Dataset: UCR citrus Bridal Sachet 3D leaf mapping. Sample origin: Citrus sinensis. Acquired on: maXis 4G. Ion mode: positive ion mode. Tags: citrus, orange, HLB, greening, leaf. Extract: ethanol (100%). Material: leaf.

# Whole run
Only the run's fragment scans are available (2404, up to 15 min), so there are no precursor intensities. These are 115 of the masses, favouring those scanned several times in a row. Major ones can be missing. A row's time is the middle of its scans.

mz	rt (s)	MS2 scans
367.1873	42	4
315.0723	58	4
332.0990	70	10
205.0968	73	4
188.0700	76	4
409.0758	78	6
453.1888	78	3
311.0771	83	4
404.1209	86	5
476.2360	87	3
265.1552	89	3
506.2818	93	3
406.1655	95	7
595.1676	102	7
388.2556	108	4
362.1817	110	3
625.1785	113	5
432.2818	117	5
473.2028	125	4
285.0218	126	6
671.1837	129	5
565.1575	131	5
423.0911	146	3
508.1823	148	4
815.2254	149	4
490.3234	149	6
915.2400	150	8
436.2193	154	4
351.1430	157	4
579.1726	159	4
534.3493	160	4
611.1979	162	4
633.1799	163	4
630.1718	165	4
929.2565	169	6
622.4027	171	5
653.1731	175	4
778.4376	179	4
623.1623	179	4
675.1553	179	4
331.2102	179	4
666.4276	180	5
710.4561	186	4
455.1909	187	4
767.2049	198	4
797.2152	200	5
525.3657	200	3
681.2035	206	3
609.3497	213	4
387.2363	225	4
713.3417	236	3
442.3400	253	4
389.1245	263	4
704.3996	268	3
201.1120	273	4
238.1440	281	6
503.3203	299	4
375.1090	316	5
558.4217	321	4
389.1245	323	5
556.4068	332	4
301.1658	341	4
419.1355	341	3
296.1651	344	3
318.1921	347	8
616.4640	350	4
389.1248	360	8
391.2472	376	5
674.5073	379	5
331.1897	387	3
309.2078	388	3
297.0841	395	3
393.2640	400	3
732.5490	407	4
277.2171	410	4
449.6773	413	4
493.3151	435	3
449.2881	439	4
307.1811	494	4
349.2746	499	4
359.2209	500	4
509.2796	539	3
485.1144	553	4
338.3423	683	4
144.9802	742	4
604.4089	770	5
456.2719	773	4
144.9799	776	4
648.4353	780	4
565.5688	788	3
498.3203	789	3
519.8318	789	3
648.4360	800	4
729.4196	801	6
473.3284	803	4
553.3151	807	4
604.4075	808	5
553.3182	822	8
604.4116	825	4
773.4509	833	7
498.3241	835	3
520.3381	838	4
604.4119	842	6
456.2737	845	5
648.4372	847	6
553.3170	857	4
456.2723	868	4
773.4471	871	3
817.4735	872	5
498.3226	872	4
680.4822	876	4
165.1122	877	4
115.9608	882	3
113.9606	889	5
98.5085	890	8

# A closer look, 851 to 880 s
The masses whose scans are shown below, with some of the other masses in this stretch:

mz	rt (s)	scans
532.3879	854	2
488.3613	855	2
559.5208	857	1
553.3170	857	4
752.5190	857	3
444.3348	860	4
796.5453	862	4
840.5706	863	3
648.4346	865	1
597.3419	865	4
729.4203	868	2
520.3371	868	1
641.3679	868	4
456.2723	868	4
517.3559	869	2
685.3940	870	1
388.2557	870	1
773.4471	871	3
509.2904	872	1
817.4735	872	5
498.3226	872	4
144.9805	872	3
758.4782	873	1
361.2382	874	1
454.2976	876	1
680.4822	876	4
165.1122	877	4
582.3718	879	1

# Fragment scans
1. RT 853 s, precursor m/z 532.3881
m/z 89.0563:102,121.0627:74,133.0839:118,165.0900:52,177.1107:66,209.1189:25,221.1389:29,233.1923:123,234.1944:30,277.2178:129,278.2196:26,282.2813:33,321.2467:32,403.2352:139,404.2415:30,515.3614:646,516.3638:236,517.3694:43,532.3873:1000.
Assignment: Composition C28H54NO8+; not identified further.

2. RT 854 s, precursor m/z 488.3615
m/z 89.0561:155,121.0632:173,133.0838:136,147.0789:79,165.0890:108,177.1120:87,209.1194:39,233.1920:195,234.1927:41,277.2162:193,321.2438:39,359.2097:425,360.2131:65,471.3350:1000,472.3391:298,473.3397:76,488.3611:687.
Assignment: Composition C26H50NO7+; not identified further. This scan alone may not settle the call.

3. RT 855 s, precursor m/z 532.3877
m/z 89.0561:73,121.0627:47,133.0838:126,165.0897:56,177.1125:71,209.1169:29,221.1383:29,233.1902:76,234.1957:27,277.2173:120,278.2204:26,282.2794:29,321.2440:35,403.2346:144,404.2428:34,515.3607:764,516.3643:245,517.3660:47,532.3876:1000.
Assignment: Likely CC(C)(C)CC(C)(C)c1ccc(OCCOCCOCCOCCOCCOCCOCCO)cc1 (C28H50O8, [M+NH4]+). (p = 0.76). Likely class: Benzene and substituted derivatives.
Peak assignments: 532.3876 C28H54NO8+ (precursor) | 515.3607 C28H51O8+ loss of NH3 | 403.2346 C20H35O8+ (*c1ccc(OCCOCCOCCOCCOCCOCCOCCO)cc1) | 277.2173 C18H29O2+ (*CCOCCOc1ccc(C(C)(C)CC(C)(C)C)cc1) | 233.1902 C16H25O+ (*CCOc1ccc(C(C)(C)CC(C)(C)C)cc1) | 165.0897 C10H13O2+
Candidates for C28H50O8 [M+NH4]+, with the chance of each: 0.76 CC(C)(C)CC(C)(C)c1ccc(OCCOCCOCCOCCOCCOCCOCCO)cc1 | 0.04 CCCCCC(C)(C)c1ccc(OCCOCCOCCOCCOCCOCCOCCO)cc1 | 0.20 something else

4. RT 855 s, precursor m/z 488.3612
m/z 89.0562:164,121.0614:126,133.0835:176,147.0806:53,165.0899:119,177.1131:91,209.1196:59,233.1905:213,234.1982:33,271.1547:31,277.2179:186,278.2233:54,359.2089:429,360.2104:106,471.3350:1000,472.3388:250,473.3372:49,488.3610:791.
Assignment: Composition C26H50NO7+; not identified further. This scan alone may not settle the call.

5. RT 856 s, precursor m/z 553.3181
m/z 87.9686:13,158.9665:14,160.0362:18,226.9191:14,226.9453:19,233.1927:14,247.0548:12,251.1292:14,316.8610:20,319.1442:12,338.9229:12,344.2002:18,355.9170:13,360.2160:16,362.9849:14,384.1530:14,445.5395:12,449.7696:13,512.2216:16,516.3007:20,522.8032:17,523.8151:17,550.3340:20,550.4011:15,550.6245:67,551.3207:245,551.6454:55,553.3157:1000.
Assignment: Composition C28H50KO8+; not identified further. Another ion of the same compound would help confirm this.

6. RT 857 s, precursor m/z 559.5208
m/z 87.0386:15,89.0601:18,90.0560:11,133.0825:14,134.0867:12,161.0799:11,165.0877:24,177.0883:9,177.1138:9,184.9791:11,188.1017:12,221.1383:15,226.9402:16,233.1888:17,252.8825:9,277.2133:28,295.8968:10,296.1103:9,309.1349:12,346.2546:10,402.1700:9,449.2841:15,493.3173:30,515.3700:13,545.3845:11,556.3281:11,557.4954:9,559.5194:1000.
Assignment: Ion formula probably C34H68N2NaO2+. Another ion of the same compound would help confirm this.

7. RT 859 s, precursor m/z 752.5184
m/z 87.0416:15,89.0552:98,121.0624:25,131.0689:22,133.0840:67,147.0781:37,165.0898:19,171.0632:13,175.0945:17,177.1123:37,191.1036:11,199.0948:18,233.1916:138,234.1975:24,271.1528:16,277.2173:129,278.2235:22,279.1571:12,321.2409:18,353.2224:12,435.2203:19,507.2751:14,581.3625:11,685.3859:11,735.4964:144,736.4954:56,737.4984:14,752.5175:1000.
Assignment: Composition C38H74NO13+; not identified further.

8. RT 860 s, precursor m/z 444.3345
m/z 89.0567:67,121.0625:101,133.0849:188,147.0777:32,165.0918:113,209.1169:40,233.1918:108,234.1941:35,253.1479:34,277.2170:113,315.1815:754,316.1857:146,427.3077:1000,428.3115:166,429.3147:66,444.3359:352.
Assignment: Likely CC(C)(C)CC(C)(C)c1ccc(OCCOCCOCCOCCOCCO)cc1 (C24H42O6, [M+NH4]+). (p = 0.75). Likely class: Benzene and substituted derivatives.
Peak assignments: 427.3077 C24H43O6+ loss of NH3 | 315.1815 C16H27O6+ (*c1ccc(OCCOCCOCCOCCOCCO)cc1) | 165.0918 C10H13O2+
Candidates for C24H42O6 [M+NH4]+, with the chance of each: 0.75 CC(C)(C)CC(C)(C)c1ccc(OCCOCCOCCOCCOCCO)cc1 | 0.05 CCCCCC(C)(C)c1ccc(OCCOCCOCCOCCOCCO)cc1 | 0.20 something else

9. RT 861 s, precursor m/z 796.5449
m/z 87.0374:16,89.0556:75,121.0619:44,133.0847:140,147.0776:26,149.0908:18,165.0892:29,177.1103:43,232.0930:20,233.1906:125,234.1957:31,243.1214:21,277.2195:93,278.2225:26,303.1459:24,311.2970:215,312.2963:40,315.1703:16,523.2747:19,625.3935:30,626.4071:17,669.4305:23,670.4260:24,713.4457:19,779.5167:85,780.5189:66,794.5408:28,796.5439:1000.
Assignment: Ion formula probably C40H78NO14+.

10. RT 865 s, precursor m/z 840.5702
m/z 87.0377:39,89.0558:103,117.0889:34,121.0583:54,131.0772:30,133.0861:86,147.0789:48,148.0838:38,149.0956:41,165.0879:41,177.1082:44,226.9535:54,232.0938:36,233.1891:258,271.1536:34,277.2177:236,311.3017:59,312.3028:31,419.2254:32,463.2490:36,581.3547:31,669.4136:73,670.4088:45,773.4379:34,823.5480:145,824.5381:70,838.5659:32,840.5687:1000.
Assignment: Composition C42H82NO15+; not identified further. (p = 0.94).
Peak assignments: 824.5381 C41H78NO15+ loss of CH4 | 581.3547 C28H53O12+ | 463.2490 C22H39O10+ | 419.2254 C20H35O9+ | 277.2177 C18H29O2+ | 271.1536 C14H23O5+ | 233.1891 C16H25O+ | 149.0956 C10H13O+ | 147.0789 C10H11O+ | 133.0861 C6H13O3+

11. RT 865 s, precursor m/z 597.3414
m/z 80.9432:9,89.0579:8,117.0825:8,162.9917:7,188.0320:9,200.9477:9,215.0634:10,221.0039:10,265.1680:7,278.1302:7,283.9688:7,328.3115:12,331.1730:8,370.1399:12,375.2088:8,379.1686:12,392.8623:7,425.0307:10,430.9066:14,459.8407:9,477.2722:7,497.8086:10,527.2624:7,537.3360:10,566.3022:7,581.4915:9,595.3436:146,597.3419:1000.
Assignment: Composition C30H54KO9+; not identified further. Another ion of the same compound would help confirm this.

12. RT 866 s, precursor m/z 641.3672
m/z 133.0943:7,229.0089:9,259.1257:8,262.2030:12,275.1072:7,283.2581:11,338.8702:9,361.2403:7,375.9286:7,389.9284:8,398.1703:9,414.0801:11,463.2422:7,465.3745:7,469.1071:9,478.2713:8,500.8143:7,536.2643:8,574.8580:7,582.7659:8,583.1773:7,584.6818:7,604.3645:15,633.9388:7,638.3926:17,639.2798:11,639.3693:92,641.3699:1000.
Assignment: Composition C32H58KO10+; not identified further. Another ion of the same compound would help confirm this.

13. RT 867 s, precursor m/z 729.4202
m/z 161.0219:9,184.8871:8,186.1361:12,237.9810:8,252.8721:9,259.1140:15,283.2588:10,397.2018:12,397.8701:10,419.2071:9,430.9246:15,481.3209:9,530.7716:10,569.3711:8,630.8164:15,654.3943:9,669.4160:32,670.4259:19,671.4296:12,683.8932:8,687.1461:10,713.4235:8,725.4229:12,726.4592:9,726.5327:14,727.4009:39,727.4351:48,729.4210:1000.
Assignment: Ion formula probably C39H62NaO11+. This scan alone may not settle the call.

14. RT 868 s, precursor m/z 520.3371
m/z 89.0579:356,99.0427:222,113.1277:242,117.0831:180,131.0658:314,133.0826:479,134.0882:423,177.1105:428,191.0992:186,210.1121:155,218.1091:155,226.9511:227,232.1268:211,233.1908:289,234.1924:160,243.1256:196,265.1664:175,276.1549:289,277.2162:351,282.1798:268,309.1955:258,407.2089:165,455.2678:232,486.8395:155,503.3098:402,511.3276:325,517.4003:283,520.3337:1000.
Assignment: Ion formula probably C22H50NO12+. This scan alone may not settle the call.

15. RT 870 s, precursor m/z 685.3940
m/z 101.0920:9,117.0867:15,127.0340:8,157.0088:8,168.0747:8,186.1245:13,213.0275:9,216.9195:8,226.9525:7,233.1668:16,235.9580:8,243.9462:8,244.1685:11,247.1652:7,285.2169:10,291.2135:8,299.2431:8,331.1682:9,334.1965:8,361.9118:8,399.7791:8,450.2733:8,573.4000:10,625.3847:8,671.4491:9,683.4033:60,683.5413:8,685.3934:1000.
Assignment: Composition C34H62KO11+; not identified further. Another ion of the same compound would help confirm this.

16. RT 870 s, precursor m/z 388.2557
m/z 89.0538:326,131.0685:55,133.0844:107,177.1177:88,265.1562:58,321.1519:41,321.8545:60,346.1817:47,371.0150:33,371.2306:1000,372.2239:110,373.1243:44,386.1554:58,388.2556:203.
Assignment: Composition C16H38NO9+; not identified further. This scan alone may not settle the call.

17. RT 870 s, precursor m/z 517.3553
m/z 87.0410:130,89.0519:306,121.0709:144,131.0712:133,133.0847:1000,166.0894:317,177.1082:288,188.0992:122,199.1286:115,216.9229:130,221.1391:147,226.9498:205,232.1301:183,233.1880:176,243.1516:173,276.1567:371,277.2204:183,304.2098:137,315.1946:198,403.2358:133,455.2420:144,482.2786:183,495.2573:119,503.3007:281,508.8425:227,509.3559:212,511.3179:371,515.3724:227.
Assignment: Ion formula probably C28H51O8+. What was isolated is the M+2 isotope of that ion.

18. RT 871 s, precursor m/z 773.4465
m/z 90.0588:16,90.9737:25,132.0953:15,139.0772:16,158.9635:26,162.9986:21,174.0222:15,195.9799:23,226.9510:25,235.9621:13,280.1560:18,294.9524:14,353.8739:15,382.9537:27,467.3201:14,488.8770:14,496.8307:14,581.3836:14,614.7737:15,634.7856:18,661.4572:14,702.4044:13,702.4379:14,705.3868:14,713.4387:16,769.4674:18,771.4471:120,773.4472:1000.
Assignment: Ion formula probably C41H66NaO12+. This scan alone may not settle the call.

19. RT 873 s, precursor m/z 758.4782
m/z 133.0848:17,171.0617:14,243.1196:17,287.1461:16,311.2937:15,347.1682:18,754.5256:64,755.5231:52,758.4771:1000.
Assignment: Ion formula probably C32H72NO18+. Another ion of the same compound would help confirm this.

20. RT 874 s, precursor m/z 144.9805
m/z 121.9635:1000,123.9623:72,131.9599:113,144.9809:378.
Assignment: Reads as inorganic or metal-containing ion. This scan alone may not settle the call. (p = 0.76)

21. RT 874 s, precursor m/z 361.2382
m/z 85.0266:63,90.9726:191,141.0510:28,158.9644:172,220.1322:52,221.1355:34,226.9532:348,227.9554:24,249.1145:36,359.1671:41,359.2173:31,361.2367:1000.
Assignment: Ion formula probably C20H34NaO4+. This scan alone may not settle the call.

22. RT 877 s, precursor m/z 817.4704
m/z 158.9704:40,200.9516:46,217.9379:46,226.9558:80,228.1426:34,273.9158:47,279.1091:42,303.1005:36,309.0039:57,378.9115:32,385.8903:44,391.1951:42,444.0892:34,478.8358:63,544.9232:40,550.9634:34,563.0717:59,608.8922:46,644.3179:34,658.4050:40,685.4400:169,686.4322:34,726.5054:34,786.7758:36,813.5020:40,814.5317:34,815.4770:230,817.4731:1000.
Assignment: Composition C40H74KO14+; not identified further. Another ion of the same compound would help confirm this.

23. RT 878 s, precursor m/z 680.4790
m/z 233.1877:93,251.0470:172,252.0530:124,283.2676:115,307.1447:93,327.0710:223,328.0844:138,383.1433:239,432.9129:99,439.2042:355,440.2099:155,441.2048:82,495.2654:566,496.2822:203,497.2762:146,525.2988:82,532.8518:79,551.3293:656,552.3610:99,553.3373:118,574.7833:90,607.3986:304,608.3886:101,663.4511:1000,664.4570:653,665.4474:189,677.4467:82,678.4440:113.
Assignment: Tentatively Tris(2,4-di-tert-butylphenyl)phosphate, CC(C)(C)c1ccc(OP(=O)(Oc2ccc(C(C)(C)C)cc2C(C)(C)C)Oc2ccc(C(C)(C)C)cc2C(C)(C)C)c(C(C)(C)C)c1 (C42H63O4P, [M+NH4]+). (p = 0.60). Likely class: Organic phosphoric acids and derivatives.
Peak assignments: 663.4511 C42H64O4P+ loss of NH3 | 608.3886 C37H55NO4P+ loss of C5H12 | 553.3373 C34H50O4P+ | 552.3610 C34H51NO3P+ | 551.3293 C34H48O4P+ | 497.2762 C30H42O4P+ | 495.2654 C30H40O4P+ | 439.2042 C26H32O4P+ | 233.1877 C16H25O+
Candidates for C42H63O4P [M+NH4]+, with the chance of each: 0.60 Tris(2,4-di-tert-butylphenyl)phosphate, CC(C)(C)c1ccc(OP(=O)(Oc2ccc(C(C)(C)C)cc2C(C)(C)C)Oc2ccc(C(C)(C)C)cc2C(C)(C)C)c(C(C)(C)C)c1 | 0.40 something else

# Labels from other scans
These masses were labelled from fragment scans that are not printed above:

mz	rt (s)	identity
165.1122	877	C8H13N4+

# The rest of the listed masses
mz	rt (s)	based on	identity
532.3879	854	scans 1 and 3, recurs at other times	likely CC(C)(C)CC(C)(C)c1ccc(OCCOCCOCCOCCOCCOCCOCCO)cc1, C28H50O8 [M+NH4]+, usually a lab contaminant (perhaps background, or a peak's tail)
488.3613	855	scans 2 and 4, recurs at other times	probably C26H50NO7+ (perhaps background, or a peak's tail)
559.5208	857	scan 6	tentatively C34H68N2NaO2+
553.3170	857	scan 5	probably C28H50KO8+
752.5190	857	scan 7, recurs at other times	probably C38H74NO13+ (perhaps background, or a peak's tail)
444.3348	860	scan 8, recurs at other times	likely CC(C)(C)CC(C)(C)c1ccc(OCCOCCOCCOCCOCCO)cc1, C24H42O6 [M+NH4]+, usually a lab contaminant (perhaps background, or a peak's tail)
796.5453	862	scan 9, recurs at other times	tentatively C40H78NO14+ (perhaps background, or a peak's tail)
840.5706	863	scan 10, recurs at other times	C42H82NO15+ (perhaps background, or a peak's tail)
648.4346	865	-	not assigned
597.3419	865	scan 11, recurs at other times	probably C30H54KO9+ (perhaps background, or a peak's tail)
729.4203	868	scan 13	tentatively C39H62NaO11+
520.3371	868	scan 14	tentatively C22H50NO12+
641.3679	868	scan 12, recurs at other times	probably C32H58KO10+ (perhaps background, or a peak's tail)
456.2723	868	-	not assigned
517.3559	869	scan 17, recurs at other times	perhaps an isotope peak of C28H51O8+ (perhaps background, or a peak's tail)
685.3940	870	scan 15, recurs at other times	probably C34H62KO11+ (perhaps background, or a peak's tail)
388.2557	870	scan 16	probably C16H38NO9+
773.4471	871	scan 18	tentatively C41H66NaO12+
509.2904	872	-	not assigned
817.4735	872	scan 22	probably C40H74KO14+
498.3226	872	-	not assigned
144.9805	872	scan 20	probably an inorganic or metal-containing ion
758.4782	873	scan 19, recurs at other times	tentatively C32H72NO18+ (perhaps background, or a peak's tail)
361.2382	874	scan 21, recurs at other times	tentatively C20H34NaO4+ (perhaps background, or a peak's tail)
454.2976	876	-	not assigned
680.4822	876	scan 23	tentatively Tris(2,4-di-tert-butylphenyl)phosphate, C42H63O4P [M+NH4]+, usually a lab contaminant
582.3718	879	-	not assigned